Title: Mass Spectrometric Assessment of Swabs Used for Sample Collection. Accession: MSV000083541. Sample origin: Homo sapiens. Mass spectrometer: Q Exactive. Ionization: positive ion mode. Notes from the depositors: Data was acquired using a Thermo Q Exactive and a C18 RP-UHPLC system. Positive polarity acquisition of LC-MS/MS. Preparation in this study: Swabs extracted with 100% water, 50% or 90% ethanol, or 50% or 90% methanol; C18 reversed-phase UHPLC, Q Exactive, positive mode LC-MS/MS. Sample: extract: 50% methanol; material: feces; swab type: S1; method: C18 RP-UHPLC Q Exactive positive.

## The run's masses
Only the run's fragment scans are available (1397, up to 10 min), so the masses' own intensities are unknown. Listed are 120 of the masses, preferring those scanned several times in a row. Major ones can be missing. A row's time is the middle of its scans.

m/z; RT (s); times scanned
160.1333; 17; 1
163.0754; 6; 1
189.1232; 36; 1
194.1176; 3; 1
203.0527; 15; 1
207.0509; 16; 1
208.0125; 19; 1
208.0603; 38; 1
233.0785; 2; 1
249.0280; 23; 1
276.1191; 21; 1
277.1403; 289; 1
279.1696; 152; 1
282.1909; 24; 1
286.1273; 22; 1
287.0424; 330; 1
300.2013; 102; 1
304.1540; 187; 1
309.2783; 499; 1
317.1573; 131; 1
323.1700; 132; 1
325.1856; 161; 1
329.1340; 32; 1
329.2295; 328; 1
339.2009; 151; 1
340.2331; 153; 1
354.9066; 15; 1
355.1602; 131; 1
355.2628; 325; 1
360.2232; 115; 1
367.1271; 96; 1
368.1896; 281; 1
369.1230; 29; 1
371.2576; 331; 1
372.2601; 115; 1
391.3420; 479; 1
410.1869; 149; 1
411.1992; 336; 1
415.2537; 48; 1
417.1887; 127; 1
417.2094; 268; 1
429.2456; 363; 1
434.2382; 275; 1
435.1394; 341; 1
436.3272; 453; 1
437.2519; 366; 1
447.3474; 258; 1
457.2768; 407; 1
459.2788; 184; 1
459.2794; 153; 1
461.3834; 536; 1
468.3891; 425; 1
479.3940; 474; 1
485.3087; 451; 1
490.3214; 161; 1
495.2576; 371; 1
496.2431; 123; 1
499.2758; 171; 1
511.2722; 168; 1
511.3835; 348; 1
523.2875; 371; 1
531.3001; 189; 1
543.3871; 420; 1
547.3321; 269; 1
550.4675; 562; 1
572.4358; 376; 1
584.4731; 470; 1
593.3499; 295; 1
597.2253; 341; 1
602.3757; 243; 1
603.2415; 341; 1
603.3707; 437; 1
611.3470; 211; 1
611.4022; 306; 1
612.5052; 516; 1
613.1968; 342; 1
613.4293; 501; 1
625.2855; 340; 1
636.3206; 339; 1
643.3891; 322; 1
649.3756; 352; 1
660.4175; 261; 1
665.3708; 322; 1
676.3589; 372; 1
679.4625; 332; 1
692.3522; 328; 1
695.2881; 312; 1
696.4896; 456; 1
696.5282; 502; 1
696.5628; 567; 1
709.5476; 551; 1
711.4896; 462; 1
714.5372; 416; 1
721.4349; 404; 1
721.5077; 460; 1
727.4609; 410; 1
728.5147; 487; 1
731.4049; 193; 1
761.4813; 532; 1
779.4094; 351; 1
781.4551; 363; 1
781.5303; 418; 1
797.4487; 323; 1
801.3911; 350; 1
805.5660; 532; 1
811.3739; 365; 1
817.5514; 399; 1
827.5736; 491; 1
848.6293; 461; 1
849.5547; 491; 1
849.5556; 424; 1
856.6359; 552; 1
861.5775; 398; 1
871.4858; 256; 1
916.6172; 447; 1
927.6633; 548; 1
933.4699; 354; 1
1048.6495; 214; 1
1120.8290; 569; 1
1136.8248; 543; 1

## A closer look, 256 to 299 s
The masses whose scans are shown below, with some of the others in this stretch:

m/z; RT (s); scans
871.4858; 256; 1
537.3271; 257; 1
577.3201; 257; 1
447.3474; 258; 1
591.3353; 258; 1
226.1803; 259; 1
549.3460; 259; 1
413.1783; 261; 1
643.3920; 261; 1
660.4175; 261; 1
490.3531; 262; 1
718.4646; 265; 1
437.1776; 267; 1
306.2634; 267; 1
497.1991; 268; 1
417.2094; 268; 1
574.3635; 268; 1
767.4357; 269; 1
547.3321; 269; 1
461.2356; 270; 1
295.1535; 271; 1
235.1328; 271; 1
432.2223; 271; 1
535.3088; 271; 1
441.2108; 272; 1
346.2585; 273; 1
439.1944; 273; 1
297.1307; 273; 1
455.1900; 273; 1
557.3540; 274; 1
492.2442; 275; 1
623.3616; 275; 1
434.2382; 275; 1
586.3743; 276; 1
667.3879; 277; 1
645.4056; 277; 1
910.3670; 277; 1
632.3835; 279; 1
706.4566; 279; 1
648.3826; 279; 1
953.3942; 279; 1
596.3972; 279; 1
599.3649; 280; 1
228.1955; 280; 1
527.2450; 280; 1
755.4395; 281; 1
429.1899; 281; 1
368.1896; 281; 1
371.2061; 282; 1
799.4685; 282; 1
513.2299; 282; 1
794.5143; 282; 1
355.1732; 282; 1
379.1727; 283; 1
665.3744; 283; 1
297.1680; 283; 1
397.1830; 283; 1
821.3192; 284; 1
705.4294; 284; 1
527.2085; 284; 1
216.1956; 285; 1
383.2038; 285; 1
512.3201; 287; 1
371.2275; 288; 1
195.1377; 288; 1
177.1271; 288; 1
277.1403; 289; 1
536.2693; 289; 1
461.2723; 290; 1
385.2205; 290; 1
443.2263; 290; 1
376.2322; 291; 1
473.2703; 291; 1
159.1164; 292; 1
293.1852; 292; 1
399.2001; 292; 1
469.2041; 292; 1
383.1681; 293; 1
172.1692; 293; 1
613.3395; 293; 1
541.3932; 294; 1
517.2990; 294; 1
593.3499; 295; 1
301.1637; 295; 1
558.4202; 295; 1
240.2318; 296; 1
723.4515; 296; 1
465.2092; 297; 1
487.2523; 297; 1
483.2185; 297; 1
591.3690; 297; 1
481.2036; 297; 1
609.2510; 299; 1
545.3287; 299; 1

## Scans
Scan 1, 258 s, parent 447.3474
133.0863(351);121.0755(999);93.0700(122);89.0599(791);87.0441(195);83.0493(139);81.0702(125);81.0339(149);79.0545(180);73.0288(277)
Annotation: Low-mass fragments fit 121.0755 C7H9N2+, 93.0700 C7H9+, 89.0599 C4H9O2+, 87.0441 C4H7O2+, 83.0493 C5H7O+, 81.0702 C6H9+, 81.0339 C5H5O+, 79.0545 C6H7+, 73.0288 C3H5O2+. No formula scored well. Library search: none.

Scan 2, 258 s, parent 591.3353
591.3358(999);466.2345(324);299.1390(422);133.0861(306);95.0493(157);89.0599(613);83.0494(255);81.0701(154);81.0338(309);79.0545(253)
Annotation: Ion formula probably C27H52NaO12+. Another ion of the same compound would help confirm this.
Fragment ions:
  79.0545 C6H7+
  81.0338 C5H5O+
  81.0701 C6H9+
  83.0494 C5H7O+
  89.0599 C4H9O2+
  95.0493 C6H7O+
  591.3358 C27H52NaO12+ (precursor)

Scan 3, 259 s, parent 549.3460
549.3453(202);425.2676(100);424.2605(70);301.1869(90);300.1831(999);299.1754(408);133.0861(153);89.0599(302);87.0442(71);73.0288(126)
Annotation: Low-mass fragments fit 89.0599 C4H9O2+, 87.0442 C4H7O2+, 73.0288 C3H5O2+. No formula scored well. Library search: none.

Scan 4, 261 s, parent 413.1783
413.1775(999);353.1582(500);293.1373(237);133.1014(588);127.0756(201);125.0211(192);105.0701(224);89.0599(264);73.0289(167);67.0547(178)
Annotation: Mass differences fit C2H4O2 to 353.1582. Low-mass fragments fit 127.0756 C7H11O2+, 105.0701 C8H9+, 89.0599 C4H9O2+, 73.0289 C3H5O2+, 67.0547 C5H7+. Tentative formulas, best first: C18H30NaO9+, score 0.34. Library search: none.

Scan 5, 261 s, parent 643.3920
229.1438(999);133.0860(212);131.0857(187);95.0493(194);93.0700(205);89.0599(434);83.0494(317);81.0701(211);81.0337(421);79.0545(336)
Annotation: Ion formula probably C30H59O14+. Another ion of the same compound would help confirm this.
Fragment ions:
  79.0545 C6H7+
  81.0337 C5H5O+
  81.0701 C6H9+
  83.0494 C5H7O+
  89.0599 C4H9O2+
  93.0700 C7H9+
  95.0493 C6H7O+
  131.0857 C10H11+
  229.1438 C12H21O4+

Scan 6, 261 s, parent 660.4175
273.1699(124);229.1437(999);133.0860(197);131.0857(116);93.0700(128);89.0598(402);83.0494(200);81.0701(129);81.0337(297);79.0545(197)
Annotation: Likely formula C30H58O14 ([M+NH4]+, ion C30H62NO14+).
Fragment ions:
  79.0545 C6H7+
  81.0337 C5H5O+
  81.0701 C6H9+
  83.0494 C5H7O+
  89.0598 C4H9O2+
  93.0700 C7H9+
  131.0857 C10H11+
  229.1437 C12H21O4+
  273.1699 C14H25O5+
Candidates for C30H58O14 [M+NH4]+, with the chance of each:
  O=C(O)CCCCCCCCC(=O)OCCOCCOCCOCCOCCOCCOCCOCCOCCOCCO (in silico) 0.13
  not listed 0.87

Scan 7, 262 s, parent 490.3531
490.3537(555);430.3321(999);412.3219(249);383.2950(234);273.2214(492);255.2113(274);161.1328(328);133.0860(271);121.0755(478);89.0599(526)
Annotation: Likely formula C29H47NO5 ([M+H]+, ion C29H48NO5+). Likely class: Steroids and steroid derivatives.
Fragment ions:
  161.1328 C12H17+
  255.2113 C19H27+
  273.2214 C19H29O+
  383.2950 C26H39O2+ (loss of C3H9NO3)
  412.3219 C27H42NO2+ (loss of C2H6O3)
  430.3321 C27H44NO3+ (loss of C2H4O2)
  490.3537 C29H48NO5+ (precursor)
Candidates for C29H47NO5 [M+H]+, with the chance of each:
  CC(=O)OC1CC(CO)CNC12OC1CC3C4CCC5CC(O)CCC5(C)C4CCC3(C)C1C2C (in silico) 0.11
  CC(=O)OC1CCC2(C)C(CCC3C2CCC2(C)C3CC3OC4(NCC(CO)CC4O)C(C)C32)C1 (in silico) 0.03
  CC(=O)OC1CC2C3CCC4C(=O)C(O)CCC4(C)C3CCC2(C)C1C(C)C1NCC(C)CC1O 0.03
  not listed 0.83

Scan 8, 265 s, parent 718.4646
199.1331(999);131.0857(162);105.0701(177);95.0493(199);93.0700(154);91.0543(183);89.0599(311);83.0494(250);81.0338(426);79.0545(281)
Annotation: Tentative formulas, best first: C37H69NO10P+, score 0.74. Assuming C37H69NO10P+: fragments: 199.1331 C11H19O3+, 131.0857 C10H11+, 105.0701 C8H9+, 95.0493 C6H7O+, 93.0700 C7H9+, 91.0543 C7H7+, 83.0494 C5H7O+, 81.0338 C5H5O+, 79.0545 C6H7+. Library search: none.

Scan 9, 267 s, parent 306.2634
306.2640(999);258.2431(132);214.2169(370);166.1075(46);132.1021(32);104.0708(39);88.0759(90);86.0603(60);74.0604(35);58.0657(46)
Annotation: Ion formula probably C16H36NO4+.
Fragment ions:
  58.0657 C3H8N+
  74.0604 C3H8NO+
  86.0603 C4H8NO+
  88.0759 C4H10NO+
  104.0708 C4H10NO2+
  132.1021 C6H14NO2+ (loss of C10H22O2)
  166.1075 C6H16NO4+ (loss of C10H20)
  214.2169 C13H28NO+ (loss of C3H8O3)
  258.2431 C15H32NO2+ (loss of CH4O2)
  306.2640 C16H36NO4+ (precursor)

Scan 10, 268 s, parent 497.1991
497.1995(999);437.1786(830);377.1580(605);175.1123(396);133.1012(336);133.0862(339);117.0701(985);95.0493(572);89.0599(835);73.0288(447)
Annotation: Ion formula probably C22H34NaO11+.
Fragment ions:
  73.0288 C3H5O2+
  89.0599 C4H9O2+
  95.0493 C6H7O+
  117.0701 C9H9+
  175.1123 C12H15O+
  377.1580 C18H26NaO7+ (loss of C4H8O4)
  437.1786 C20H30NaO9+ (loss of C2H4O2)
  497.1995 C22H34NaO11+ (precursor)

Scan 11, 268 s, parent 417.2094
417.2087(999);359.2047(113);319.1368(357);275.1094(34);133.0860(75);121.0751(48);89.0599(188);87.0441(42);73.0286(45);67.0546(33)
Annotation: Likely formula C18H34O9 ([M+Na]+, ion C18H34NaO9+).
Fragment ions:
  67.0546 C5H7+
  73.0286 C3H5O2+
  87.0441 C4H7O2+
  89.0599 C4H9O2+
  275.1094 C10H20NaO7+ (loss of C8H14O2)
  319.1368 C12H24NaO8+ (loss of C6H10O)
  359.2047 C16H32NaO7+ (loss of C2H2O2)
  417.2087 C18H34NaO9+ (precursor)
Candidates for C18H34O9 [M+Na]+, with the chance of each:
  CCCCCC(=O)OCCOCCOCCOCCOCCOCC(=O)O 0.10
  not listed 0.90

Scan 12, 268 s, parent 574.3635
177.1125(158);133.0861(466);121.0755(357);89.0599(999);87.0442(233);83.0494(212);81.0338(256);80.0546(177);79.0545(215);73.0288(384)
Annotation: Low-mass fragments fit 89.0599 C4H9O2+, 87.0442 C4H7O2+, 83.0494 C5H7O+, 81.0338 C5H5O+, 79.0545 C6H7+, 73.0288 C3H5O2+. No formula scored well. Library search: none.

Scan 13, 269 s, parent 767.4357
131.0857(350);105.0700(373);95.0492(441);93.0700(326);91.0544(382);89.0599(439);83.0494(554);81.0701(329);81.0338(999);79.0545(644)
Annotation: Low-mass fragments fit 131.0857 C10H11+, 105.0700 C8H9+, 95.0492 C6H7O+, 93.0700 C7H9+, 91.0544 C7H7+, 89.0599 C4H9O2+, 83.0494 C5H7O+, 81.0701 C6H9+, 81.0338 C5H5O+, 79.0545 C6H7+. No formula scored well. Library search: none.

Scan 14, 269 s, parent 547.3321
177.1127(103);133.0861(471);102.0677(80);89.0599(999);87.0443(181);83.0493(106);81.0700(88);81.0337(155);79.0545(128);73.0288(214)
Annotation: [M+H]+ of C24H50O13, probably dodecaethylene glycol, OCCOCCOCCOCCOCCOCCOCCOCCOCCOCCOCCOCCO. Likely class: Organooxygen compounds.
Fragment ions:
  73.0288 C3H5O2+
  79.0545 C6H7+
  81.0337 C5H5O+
  81.0700 C6H9+
  83.0493 C5H7O+
  87.0443 C4H7O2+
  89.0599 C4H9O2+ from *CCOCCO
Candidates for C24H50O13 [M+H]+, with the chance of each:
  dodecaethylene glycol, OCCOCCOCCOCCOCCOCCOCCOCCOCCOCCOCCOCCO 0.83
  not listed 0.17

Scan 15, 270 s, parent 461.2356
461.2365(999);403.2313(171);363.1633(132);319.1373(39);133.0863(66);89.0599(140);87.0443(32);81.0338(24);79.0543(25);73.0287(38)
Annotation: Ion formula probably C20H38NaO10+.
Fragment ions:
  73.0287 C3H5O2+
  79.0543 C6H7+
  81.0338 C5H5O+
  87.0443 C4H7O2+
  89.0599 C4H9O2+
  319.1373 C12H24NaO8+ (loss of C8H14O2)
  363.1633 C14H28NaO9+ (loss of C6H10O)
  403.2313 C18H36NaO8+ (loss of C2H2O2)
  461.2365 C20H38NaO10+ (precursor)
Candidates for C20H38O10 [M+Na]+, with the chance of each:
  CCCCCC(=O)OCCOCCOCCOCCOCCOCCOCC(=O)O 0.18
  not listed 0.82

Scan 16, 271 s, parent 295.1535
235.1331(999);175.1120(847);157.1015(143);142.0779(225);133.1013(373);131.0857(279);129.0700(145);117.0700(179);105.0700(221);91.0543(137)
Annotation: Likely formula C16H22O5 ([M+H]+, ion C16H23O5+).
Fragment ions:
  91.0543 C7H7+
  105.0700 C8H9+ (loss of C8H14O5)
  117.0700 C9H9+ (loss of C7H14O5)
  129.0700 C10H9+ (loss of C6H14O5)
  131.0857 C10H11+ (loss of C6H12O5)
  142.0779 C11H10+•
  157.1015 C12H13+ (loss of C4H10O5)
  175.1120 C12H15O+ (loss of C4H8O4)
  235.1331 C14H19O3+ (loss of C2H4O2)

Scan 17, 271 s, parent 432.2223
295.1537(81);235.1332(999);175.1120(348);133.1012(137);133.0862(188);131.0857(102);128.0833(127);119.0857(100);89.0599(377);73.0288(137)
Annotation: Likely formula C20H30O9 ([M+NH4]+, ion C20H34NO9+).
Fragment ions:
  73.0288 C3H5O2+
  89.0599 C4H9O2+
  119.0857 C9H11+
  131.0857 C10H11+
  175.1120 C12H15O+
  235.1332 C14H19O3+ (loss of C6H15NO6)
  295.1537 C16H23O5+ (loss of C4H11NO4)

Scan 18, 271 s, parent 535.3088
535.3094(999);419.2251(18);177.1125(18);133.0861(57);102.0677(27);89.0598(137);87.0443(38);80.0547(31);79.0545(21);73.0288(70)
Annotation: Likely formula C24H48O11 ([M+Na]+, ion C24H48NaO11+). Another ion of the same compound would help confirm this.
Fragment ions:
  73.0288 C3H5O2+
  79.0545 C6H7+
  87.0443 C4H7O2+
  89.0598 C4H9O2+
  419.2251 C18H36NaO9+ (loss of C6H12O2)
  535.3094 C24H48NaO11+ (precursor)

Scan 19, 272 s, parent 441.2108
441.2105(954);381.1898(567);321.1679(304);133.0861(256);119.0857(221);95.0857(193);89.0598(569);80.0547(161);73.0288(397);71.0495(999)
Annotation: Likely formula C20H34O9 ([M+Na]+, ion C20H34NaO9+).
Fragment ions:
  71.0495 C4H7O+
  73.0288 C3H5O2+
  89.0598 C4H9O2+
  95.0857 C7H11+
  119.0857 C9H11+
  321.1679 C16H26NaO5+ (loss of C4H8O4)
  381.1898 C18H30NaO7+ (loss of C2H4O2)
  441.2105 C20H34NaO9+ (precursor)

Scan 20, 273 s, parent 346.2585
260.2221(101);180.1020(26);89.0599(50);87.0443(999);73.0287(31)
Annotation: Ion formula C18H36NO5+; adduct and structure open.
Fragment ions:
  87.0443 C4H7O2+
  260.2221 C14H30NO3+ (loss of C4H6O2)

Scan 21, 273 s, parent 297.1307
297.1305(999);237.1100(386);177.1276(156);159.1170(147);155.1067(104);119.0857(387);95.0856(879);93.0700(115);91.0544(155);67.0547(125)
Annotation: Likely formula C13H22O6 ([M+Na]+, ion C13H22NaO6+).
Fragment ions:
  67.0547 C5H7+
  91.0544 C7H7+
  93.0700 C7H9+
  95.0856 C7H11+
  119.0857 C9H11+
  155.1067 C9H15O2+ (loss of C4H7NaO4)
  159.1170 C12H15+
  177.1276 C12H17O+
  237.1100 C11H18NaO4+ (loss of C2H4O2)
  297.1305 C13H22NaO6+ (precursor)
Candidates for C13H22O6 [M+Na]+, with the chance of each:
  (3,5-diacetyloxy-2,4-dimethylpentyl) acetate, CC(=O)OCC(C)C(OC(C)=O)C(C)COC(C)=O 0.05
  2,2-bis(acetyloxymethyl)pentyl acetate, CCCC(COC(C)=O)(COC(C)=O)COC(C)=O 0.05
  4,7-diacetyloxyheptyl acetate, CC(=O)OCCCC(CCCOC(C)=O)OC(C)=O 0.04
  not listed 0.86

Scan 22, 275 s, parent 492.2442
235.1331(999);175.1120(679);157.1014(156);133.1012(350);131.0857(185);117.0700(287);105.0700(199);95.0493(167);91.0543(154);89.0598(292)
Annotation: Ion formula C22H38NO11+; adduct and structure open. Possibly formed in the source.
Fragment ions:
  89.0598 C4H9O2+
  91.0543 C7H7+
  95.0493 C6H7O+
  105.0700 C8H9+
  117.0700 C9H9+
  131.0857 C10H11+
  157.1014 C12H13+
  175.1120 C12H15O+
  235.1331 C14H19O3+

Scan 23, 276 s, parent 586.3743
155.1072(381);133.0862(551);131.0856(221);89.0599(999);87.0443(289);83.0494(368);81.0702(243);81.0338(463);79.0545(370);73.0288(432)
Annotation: Tentative formulas, best first: C34H52NO7+, score 0.74. Assuming C34H52NO7+: fragments: 155.1072 C9H15O2+, 131.0856 C10H11+, 87.0443 C4H7O2+, 83.0494 C5H7O+, 81.0702 C6H9+, 81.0338 C5H5O+, 79.0545 C6H7+, 73.0288 C3H5O2+. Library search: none.

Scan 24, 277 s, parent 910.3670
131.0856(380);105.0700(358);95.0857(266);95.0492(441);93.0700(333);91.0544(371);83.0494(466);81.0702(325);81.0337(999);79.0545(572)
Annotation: Low-mass fragments fit 131.0856 C10H11+, 105.0700 C8H9+, 95.0857 C7H11+, 95.0492 C6H7O+, 93.0700 C7H9+, 91.0544 C7H7+, 83.0494 C5H7O+, 81.0702 C6H9+, 81.0337 C5H5O+, 79.0545 C6H7+. No formula scored well. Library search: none.

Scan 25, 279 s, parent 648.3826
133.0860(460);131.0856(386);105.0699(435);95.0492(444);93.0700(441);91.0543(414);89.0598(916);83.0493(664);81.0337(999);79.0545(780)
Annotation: Low-mass fragments fit 131.0856 C10H11+, 105.0699 C8H9+, 95.0492 C6H7O+, 93.0700 C7H9+, 91.0543 C7H7+, 89.0598 C4H9O2+, 83.0493 C5H7O+, 81.0337 C5H5O+, 79.0545 C6H7+. Tentative formulas, best first: C32H55N3NaO9+, score 0.12. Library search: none.

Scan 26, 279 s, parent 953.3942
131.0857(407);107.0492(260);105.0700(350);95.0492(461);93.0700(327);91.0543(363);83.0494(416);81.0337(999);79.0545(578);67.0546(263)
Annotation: Low-mass fragments fit 131.0857 C10H11+, 107.0492 C7H7O+, 105.0700 C8H9+, 95.0492 C6H7O+, 93.0700 C7H9+, 91.0543 C7H7+, 83.0494 C5H7O+, 81.0337 C5H5O+, 79.0545 C6H7+, 67.0546 C5H7+. No formula scored well. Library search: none.

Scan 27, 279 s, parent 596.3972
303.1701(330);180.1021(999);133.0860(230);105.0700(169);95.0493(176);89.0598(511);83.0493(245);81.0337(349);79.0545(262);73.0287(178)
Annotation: Low-mass fragments fit 105.0700 C8H9+, 95.0493 C6H7O+, 89.0598 C4H9O2+, 83.0493 C5H7O+, 81.0337 C5H5O+, 79.0545 C6H7+, 73.0287 C3H5O2+. No formula scored well. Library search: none.

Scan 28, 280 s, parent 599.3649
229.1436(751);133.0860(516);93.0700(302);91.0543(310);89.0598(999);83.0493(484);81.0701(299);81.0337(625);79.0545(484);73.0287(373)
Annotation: Ion formula probably C28H55O13+. Another ion of the same compound would help confirm this.
Fragment ions:
  73.0287 C3H5O2+
  79.0545 C6H7+
  81.0337 C5H5O+
  81.0701 C6H9+
  83.0493 C5H7O+
  89.0598 C4H9O2+
  91.0543 C7H7+
  93.0700 C7H9+
  229.1436 C12H21O4+

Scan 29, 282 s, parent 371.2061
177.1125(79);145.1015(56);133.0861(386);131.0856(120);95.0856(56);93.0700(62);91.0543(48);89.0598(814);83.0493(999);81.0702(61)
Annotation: Formula only (level 4): ion C19H31O7+; adduct uncertain.
Fragment ions:
  81.0702 C6H9+
  83.0493 C5H7O+
  89.0598 C4H9O2+
  91.0543 C7H7+
  93.0700 C7H9+
  95.0856 C7H11+
  131.0856 C10H11+
  145.1015 C11H13+

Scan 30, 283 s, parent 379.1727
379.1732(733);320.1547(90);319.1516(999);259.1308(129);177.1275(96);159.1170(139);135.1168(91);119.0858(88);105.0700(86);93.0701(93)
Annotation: Likely formula C18H28O7 ([M+Na]+, ion C18H28NaO7+).
Fragment ions:
  93.0701 C7H9+
  105.0700 C8H9+
  119.0858 C9H11+
  135.1168 C10H15+
  159.1170 C12H15+
  177.1275 C12H17O+
  259.1308 C14H20NaO3+ (loss of C4H8O4)
  319.1516 C16H24NaO5+ (loss of C2H4O2)
  379.1732 C18H28NaO7+ (precursor)

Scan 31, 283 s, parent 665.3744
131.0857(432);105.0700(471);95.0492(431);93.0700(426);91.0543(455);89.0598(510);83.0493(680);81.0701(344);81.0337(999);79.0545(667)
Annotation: Tentative formulas, best first: C32H57O14+, score 0.76. The first would be C32H56O14 as [M+H]+. Assuming C32H57O14+: assigned product ions: 131.0857 C10H11+, 105.0700 C8H9+, 95.0492 C6H7O+, 93.0700 C7H9+, 91.0543 C7H7+, 89.0598 C4H9O2+, 83.0493 C5H7O+, 81.0701 C6H9+, 81.0337 C5H5O+, 79.0545 C6H7+. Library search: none.

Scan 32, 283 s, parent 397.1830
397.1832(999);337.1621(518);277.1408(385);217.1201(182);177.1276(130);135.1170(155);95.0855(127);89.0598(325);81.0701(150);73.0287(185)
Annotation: Likely formula C18H30O8 ([M+Na]+, ion C18H30NaO8+). Likely class: Carboxylic acids and derivatives.
Fragment ions:
  73.0287 C3H5O2+
  81.0701 C6H9+
  89.0598 C4H9O2+
  95.0855 C7H11+
  135.1170 C10H15+
  177.1276 C12H17O+
  217.1201 C12H18NaO2+ (loss of C6H12O6)
  277.1408 C14H22NaO4+ (loss of C4H8O4)
  337.1621 C16H26NaO6+ (loss of C2H4O2)
  397.1832 C18H30NaO8+ (precursor)

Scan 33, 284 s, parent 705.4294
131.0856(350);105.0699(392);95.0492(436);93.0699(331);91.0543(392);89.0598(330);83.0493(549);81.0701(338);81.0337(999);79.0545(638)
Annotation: Low-mass fragments fit 131.0856 C10H11+, 105.0699 C8H9+, 95.0492 C6H7O+, 93.0699 C7H9+, 91.0543 C7H7+, 89.0598 C4H9O2+, 83.0493 C5H7O+, 81.0701 C6H9+, 81.0337 C5H5O+, 79.0545 C6H7+. No formula scored well. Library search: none.

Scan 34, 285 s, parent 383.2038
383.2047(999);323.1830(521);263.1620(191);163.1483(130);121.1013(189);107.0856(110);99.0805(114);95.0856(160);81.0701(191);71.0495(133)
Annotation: Likely formula C18H32O7 ([M+Na]+, ion C18H32NaO7+).
Fragment ions:
  71.0495 C4H7O+
  81.0701 C6H9+
  95.0856 C7H11+
  99.0805 C6H11O+
  107.0856 C8H11+
  121.1013 C9H13+
  163.1483 C12H19+
  263.1620 C14H24NaO3+ (loss of C4H8O4)
  323.1830 C16H28NaO5+ (loss of C2H4O2)
  383.2047 C18H32NaO7+ (precursor)

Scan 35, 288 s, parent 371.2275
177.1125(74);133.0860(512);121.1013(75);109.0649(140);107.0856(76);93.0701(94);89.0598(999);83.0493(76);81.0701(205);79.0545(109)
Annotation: Ion formula probably C16H35O9+. Possibly formed in the source.
Fragment ions:
  79.0545 C6H7+
  81.0701 C6H9+
  83.0493 C5H7O+
  89.0598 C4H9O2+
  93.0701 C7H9+
  107.0856 C8H11+
  109.0649 C7H9O+
  121.1013 C9H13+

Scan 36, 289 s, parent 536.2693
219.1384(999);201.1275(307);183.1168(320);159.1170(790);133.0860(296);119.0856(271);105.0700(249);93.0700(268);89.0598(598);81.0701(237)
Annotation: Likely formula C24H38O12 ([M+NH4]+, ion C24H42NO12+).
Fragment ions:
  81.0701 C6H9+
  89.0598 C4H9O2+
  93.0700 C7H9+
  105.0700 C8H9+
  119.0856 C9H11+
  159.1170 C12H15+
  183.1168 C14H15+
  201.1275 C14H17O+
  219.1384 C14H19O2+

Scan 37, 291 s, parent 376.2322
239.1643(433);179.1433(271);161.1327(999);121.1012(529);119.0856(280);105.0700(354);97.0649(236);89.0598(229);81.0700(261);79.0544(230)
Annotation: Likely formula C18H30O7 ([M+NH4]+, ion C18H34NO7+).
Fragment ions:
  79.0544 C6H7+
  81.0700 C6H9+
  89.0598 C4H9O2+
  97.0649 C6H9O+
  105.0700 C8H9+
  119.0856 C9H11+
  121.1012 C9H13+
  161.1327 C12H17+
  179.1433 C12H19O+ (loss of C6H15NO6)
  239.1643 C14H23O3+ (loss of C4H11NO4)

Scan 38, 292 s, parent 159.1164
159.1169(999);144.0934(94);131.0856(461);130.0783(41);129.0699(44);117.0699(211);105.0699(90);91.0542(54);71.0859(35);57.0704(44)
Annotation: Ion formula C12H15+; adduct and structure open.
Fragment ions:
  57.0704 C4H9+ (loss of C8H6)
  71.0859 C5H11+ (loss of C7H4)
  91.0542 C7H7+ (loss of C5H8)
  105.0699 C8H9+ (loss of C4H6)
  117.0699 C9H9+ (loss of C3H6)
  129.0699 C10H9+ (loss of C2H6)
  131.0856 C10H11+ (loss of C2H4)
  144.0934 C11H12+•
  159.1169 C12H15+ (precursor)

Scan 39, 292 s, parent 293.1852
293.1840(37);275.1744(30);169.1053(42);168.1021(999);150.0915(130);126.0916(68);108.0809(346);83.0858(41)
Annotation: Ion formula C16H25N2O3+; adduct and structure open.
Fragment ions:
  83.0858 C6H11+
  108.0809 C7H10N+ (loss of C9H15NO3)
  126.0916 C7H12NO+ (loss of C9H13NO2)
  150.0915 C9H12NO+ (loss of C7H13NO2)
  168.1021 C9H14NO2+ (loss of C7H11NO)
  293.1840 C16H25N2O3+ (precursor)

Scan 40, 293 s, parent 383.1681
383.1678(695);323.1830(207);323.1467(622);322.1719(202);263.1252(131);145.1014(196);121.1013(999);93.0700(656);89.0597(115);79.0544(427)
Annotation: Likely formula C17H28O8 ([M+Na]+, ion C17H28NaO8+).
Fragment ions:
  79.0544 C6H7+
  89.0597 C4H9O2+
  93.0700 C7H9+
  121.1013 C9H13+
  145.1014 C11H13+
  263.1252 C13H20NaO4+ (loss of C4H8O4)
  323.1467 C15H24NaO6+ (loss of C2H4O2)
  383.1678 C17H28NaO8+ (precursor)
Candidates for C17H28O8 [M+Na]+, with the chance of each:
  4,6,8-triacetyloxynonan-2-yl acetate, CC(=O)OC(C)CC(CC(CC(C)OC(C)=O)OC(C)=O)OC(C)=O 0.06
  [(2R,3R,4R,5S)-3,4,5-triacetyloxynonan-2-yl] acetate, CCCCC(OC(C)=O)C(OC(C)=O)C(OC(C)=O)C(C)OC(C)=O 0.04
  not listed 0.90

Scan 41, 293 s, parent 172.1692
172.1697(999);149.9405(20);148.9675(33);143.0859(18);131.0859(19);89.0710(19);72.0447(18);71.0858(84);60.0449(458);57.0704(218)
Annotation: Likely formula C10H21NO ([M+H]+, ion C10H22NO+).
Fragment ions:
  57.0704 C4H9+ (loss of C6H13NO)
  60.0449 C2H6NO+ (loss of C8H16)
  71.0858 C5H11+ (loss of C5H11NO)
  172.1697 C10H22NO+ (precursor)
Candidates for C10H21NO [M+H]+, with the chance of each:
  N-octan-3-ylacetamide, CCCCCC(CC)NC(C)=O 0.10
  not listed 0.90

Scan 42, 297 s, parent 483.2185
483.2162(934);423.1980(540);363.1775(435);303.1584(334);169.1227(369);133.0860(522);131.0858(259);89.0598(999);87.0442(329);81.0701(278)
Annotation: Mass differences fit C2H4O2 to 423.1980. Tentative formulas, best first: C19H35N2O12+, score 0.79. Assuming C19H35N2O12+: fragments: 423.1980 C17H31N2O10+, 363.1775 C15H27N2O8+, 303.1584 C18H23O4+, 169.1227 C10H17O2+, 131.0858 C10H11+, 89.0598 C4H9O2+, 87.0442 C4H7O2+, 81.0701 C6H9+. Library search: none.

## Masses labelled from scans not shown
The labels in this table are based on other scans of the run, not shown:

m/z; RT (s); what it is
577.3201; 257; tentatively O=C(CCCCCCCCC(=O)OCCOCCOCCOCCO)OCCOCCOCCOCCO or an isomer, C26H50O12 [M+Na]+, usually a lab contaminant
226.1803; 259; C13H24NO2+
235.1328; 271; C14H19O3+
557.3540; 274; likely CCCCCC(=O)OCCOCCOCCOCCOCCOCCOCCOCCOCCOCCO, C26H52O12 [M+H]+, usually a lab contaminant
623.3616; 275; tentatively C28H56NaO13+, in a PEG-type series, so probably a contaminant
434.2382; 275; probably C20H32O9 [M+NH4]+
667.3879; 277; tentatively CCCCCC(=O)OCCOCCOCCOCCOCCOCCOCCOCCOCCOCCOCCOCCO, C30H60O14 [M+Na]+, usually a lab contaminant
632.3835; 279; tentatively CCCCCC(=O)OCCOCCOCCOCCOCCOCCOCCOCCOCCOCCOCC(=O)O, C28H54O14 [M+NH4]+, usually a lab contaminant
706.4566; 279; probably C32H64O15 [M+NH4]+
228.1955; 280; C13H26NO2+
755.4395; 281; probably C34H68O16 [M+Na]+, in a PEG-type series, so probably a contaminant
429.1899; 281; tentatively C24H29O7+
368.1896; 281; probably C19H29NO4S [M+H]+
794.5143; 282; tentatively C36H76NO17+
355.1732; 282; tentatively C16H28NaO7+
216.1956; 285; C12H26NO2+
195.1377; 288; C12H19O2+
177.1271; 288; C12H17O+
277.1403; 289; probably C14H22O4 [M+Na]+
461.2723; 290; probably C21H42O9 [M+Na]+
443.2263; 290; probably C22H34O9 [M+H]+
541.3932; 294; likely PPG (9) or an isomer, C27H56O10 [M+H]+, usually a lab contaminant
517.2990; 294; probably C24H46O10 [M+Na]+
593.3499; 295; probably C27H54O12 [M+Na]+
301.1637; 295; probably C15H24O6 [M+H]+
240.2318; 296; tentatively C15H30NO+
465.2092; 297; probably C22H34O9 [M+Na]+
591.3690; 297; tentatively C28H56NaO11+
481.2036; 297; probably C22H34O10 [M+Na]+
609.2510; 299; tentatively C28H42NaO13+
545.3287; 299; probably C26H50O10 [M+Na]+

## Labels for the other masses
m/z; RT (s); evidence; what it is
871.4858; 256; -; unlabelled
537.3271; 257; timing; probably [M+H-H2O]+ of the molecule that gives 577.3201 (tentatively O=C(CCCCCCCCC(=O)OCCOCCOCCOCCO)OCCOCCOCCOCCO or an isomer), usually a lab contaminant
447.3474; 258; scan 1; unlabelled
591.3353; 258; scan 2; tentatively C27H52NaO12+
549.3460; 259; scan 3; unlabelled
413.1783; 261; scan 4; unlabelled
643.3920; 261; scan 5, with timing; probably [M+H]+ of the molecule that gives 660.4175 (C30H58O14)
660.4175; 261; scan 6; probably C30H58O14 [M+NH4]+
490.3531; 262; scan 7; probably C29H47NO5 [M+H]+
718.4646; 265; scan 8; unlabelled
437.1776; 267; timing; probably [M+Na]+ of the molecule that gives 432.2223 (C20H30O9)
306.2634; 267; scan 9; tentatively C16H36NO4+
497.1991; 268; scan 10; tentatively C22H34NaO11+
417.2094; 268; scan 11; probably C18H34O9 [M+Na]+
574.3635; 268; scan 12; unlabelled
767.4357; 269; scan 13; unlabelled
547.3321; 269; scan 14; likely dodecaethylene glycol, C24H50O13 [M+H]+, usually a lab contaminant
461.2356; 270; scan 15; tentatively C20H38NaO10+
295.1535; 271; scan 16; probably C16H22O5 [M+H]+
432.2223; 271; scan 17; probably C20H30O9 [M+NH4]+
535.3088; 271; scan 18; probably C24H48O11 [M+Na]+
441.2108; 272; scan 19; probably C20H34O9 [M+Na]+
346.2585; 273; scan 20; C18H36NO5+
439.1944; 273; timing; probably [M+Na]+ of the molecule that gives 434.2382 (C20H32O9)
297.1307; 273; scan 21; probably C13H22O6 [M+Na]+
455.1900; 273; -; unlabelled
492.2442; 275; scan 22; C22H38NO11+
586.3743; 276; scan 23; unlabelled
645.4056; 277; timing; probably [M+H]+ of the molecule that gives 667.3879 (C30H60O14), usually a lab contaminant
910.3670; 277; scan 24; unlabelled
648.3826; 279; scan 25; unlabelled
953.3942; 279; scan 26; unlabelled
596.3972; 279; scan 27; unlabelled
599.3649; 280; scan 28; tentatively C28H55O13+
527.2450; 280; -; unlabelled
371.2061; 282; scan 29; C19H31O7+
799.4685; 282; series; likely an ethoxylated polymer, one of a series 44.026 Da apart in neutral mass
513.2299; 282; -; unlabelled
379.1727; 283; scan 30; probably C18H28O7 [M+Na]+
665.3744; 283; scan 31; unlabelled
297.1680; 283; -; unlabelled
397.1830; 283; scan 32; probably C18H30O8 [M+Na]+
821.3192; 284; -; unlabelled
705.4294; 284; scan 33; unlabelled
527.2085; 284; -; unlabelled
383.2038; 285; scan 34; probably C18H32O7 [M+Na]+
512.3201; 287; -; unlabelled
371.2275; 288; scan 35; tentatively C16H35O9+
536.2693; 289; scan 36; probably C24H38O12 [M+NH4]+
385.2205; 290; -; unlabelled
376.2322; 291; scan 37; probably C18H30O7 [M+NH4]+
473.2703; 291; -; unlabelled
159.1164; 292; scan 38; C12H15+
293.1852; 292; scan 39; C16H25N2O3+
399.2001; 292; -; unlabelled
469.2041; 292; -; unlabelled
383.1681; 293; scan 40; probably C17H28O8 [M+Na]+
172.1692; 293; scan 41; probably C10H21NO [M+H]+
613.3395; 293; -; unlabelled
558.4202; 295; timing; probably [M+NH4]+ of the molecule that gives 541.3932 (likely PPG (9) or an isomer), usually a lab contaminant
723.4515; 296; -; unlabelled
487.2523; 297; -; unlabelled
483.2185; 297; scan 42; unlabelled

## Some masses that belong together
- At 257 s, 2 masses probably come from one molecule, tentatively O=C(CCCCCCCCC(=O)OCCOCCOCCOCCO)OCCOCCOCCOCCO or an isomer (C26H50O12), usually a lab contaminant: 577.3201 [M+Na]+ and 537.3271 [M+H-H2O]+.
- At 261 s, 2 masses probably come from one molecule, C30H58O14: 660.4175 [M+NH4]+ and 643.3920 [M+H]+.
- At 271 s, 2 masses probably come from one molecule, C20H30O9: 432.2223 [M+NH4]+ and 437.1776 [M+Na]+.
- At 275 s, 2 masses probably come from one molecule, C20H32O9: 434.2382 [M+NH4]+ and 439.1944 [M+Na]+.
- At 277 s, 2 masses probably come from one molecule, tentatively CCCCCC(=O)OCCOCCOCCOCCOCCOCCOCCOCCOCCOCCOCCOCCO (C30H60O14), usually a lab contaminant: 667.3879 [M+Na]+ and 645.4056 [M+H]+.
- At 294 s, 2 masses probably come from one molecule, likely PPG (9) or an isomer (C27H56O10), usually a lab contaminant: 541.3932 [M+H]+ and 558.4202 [M+NH4]+.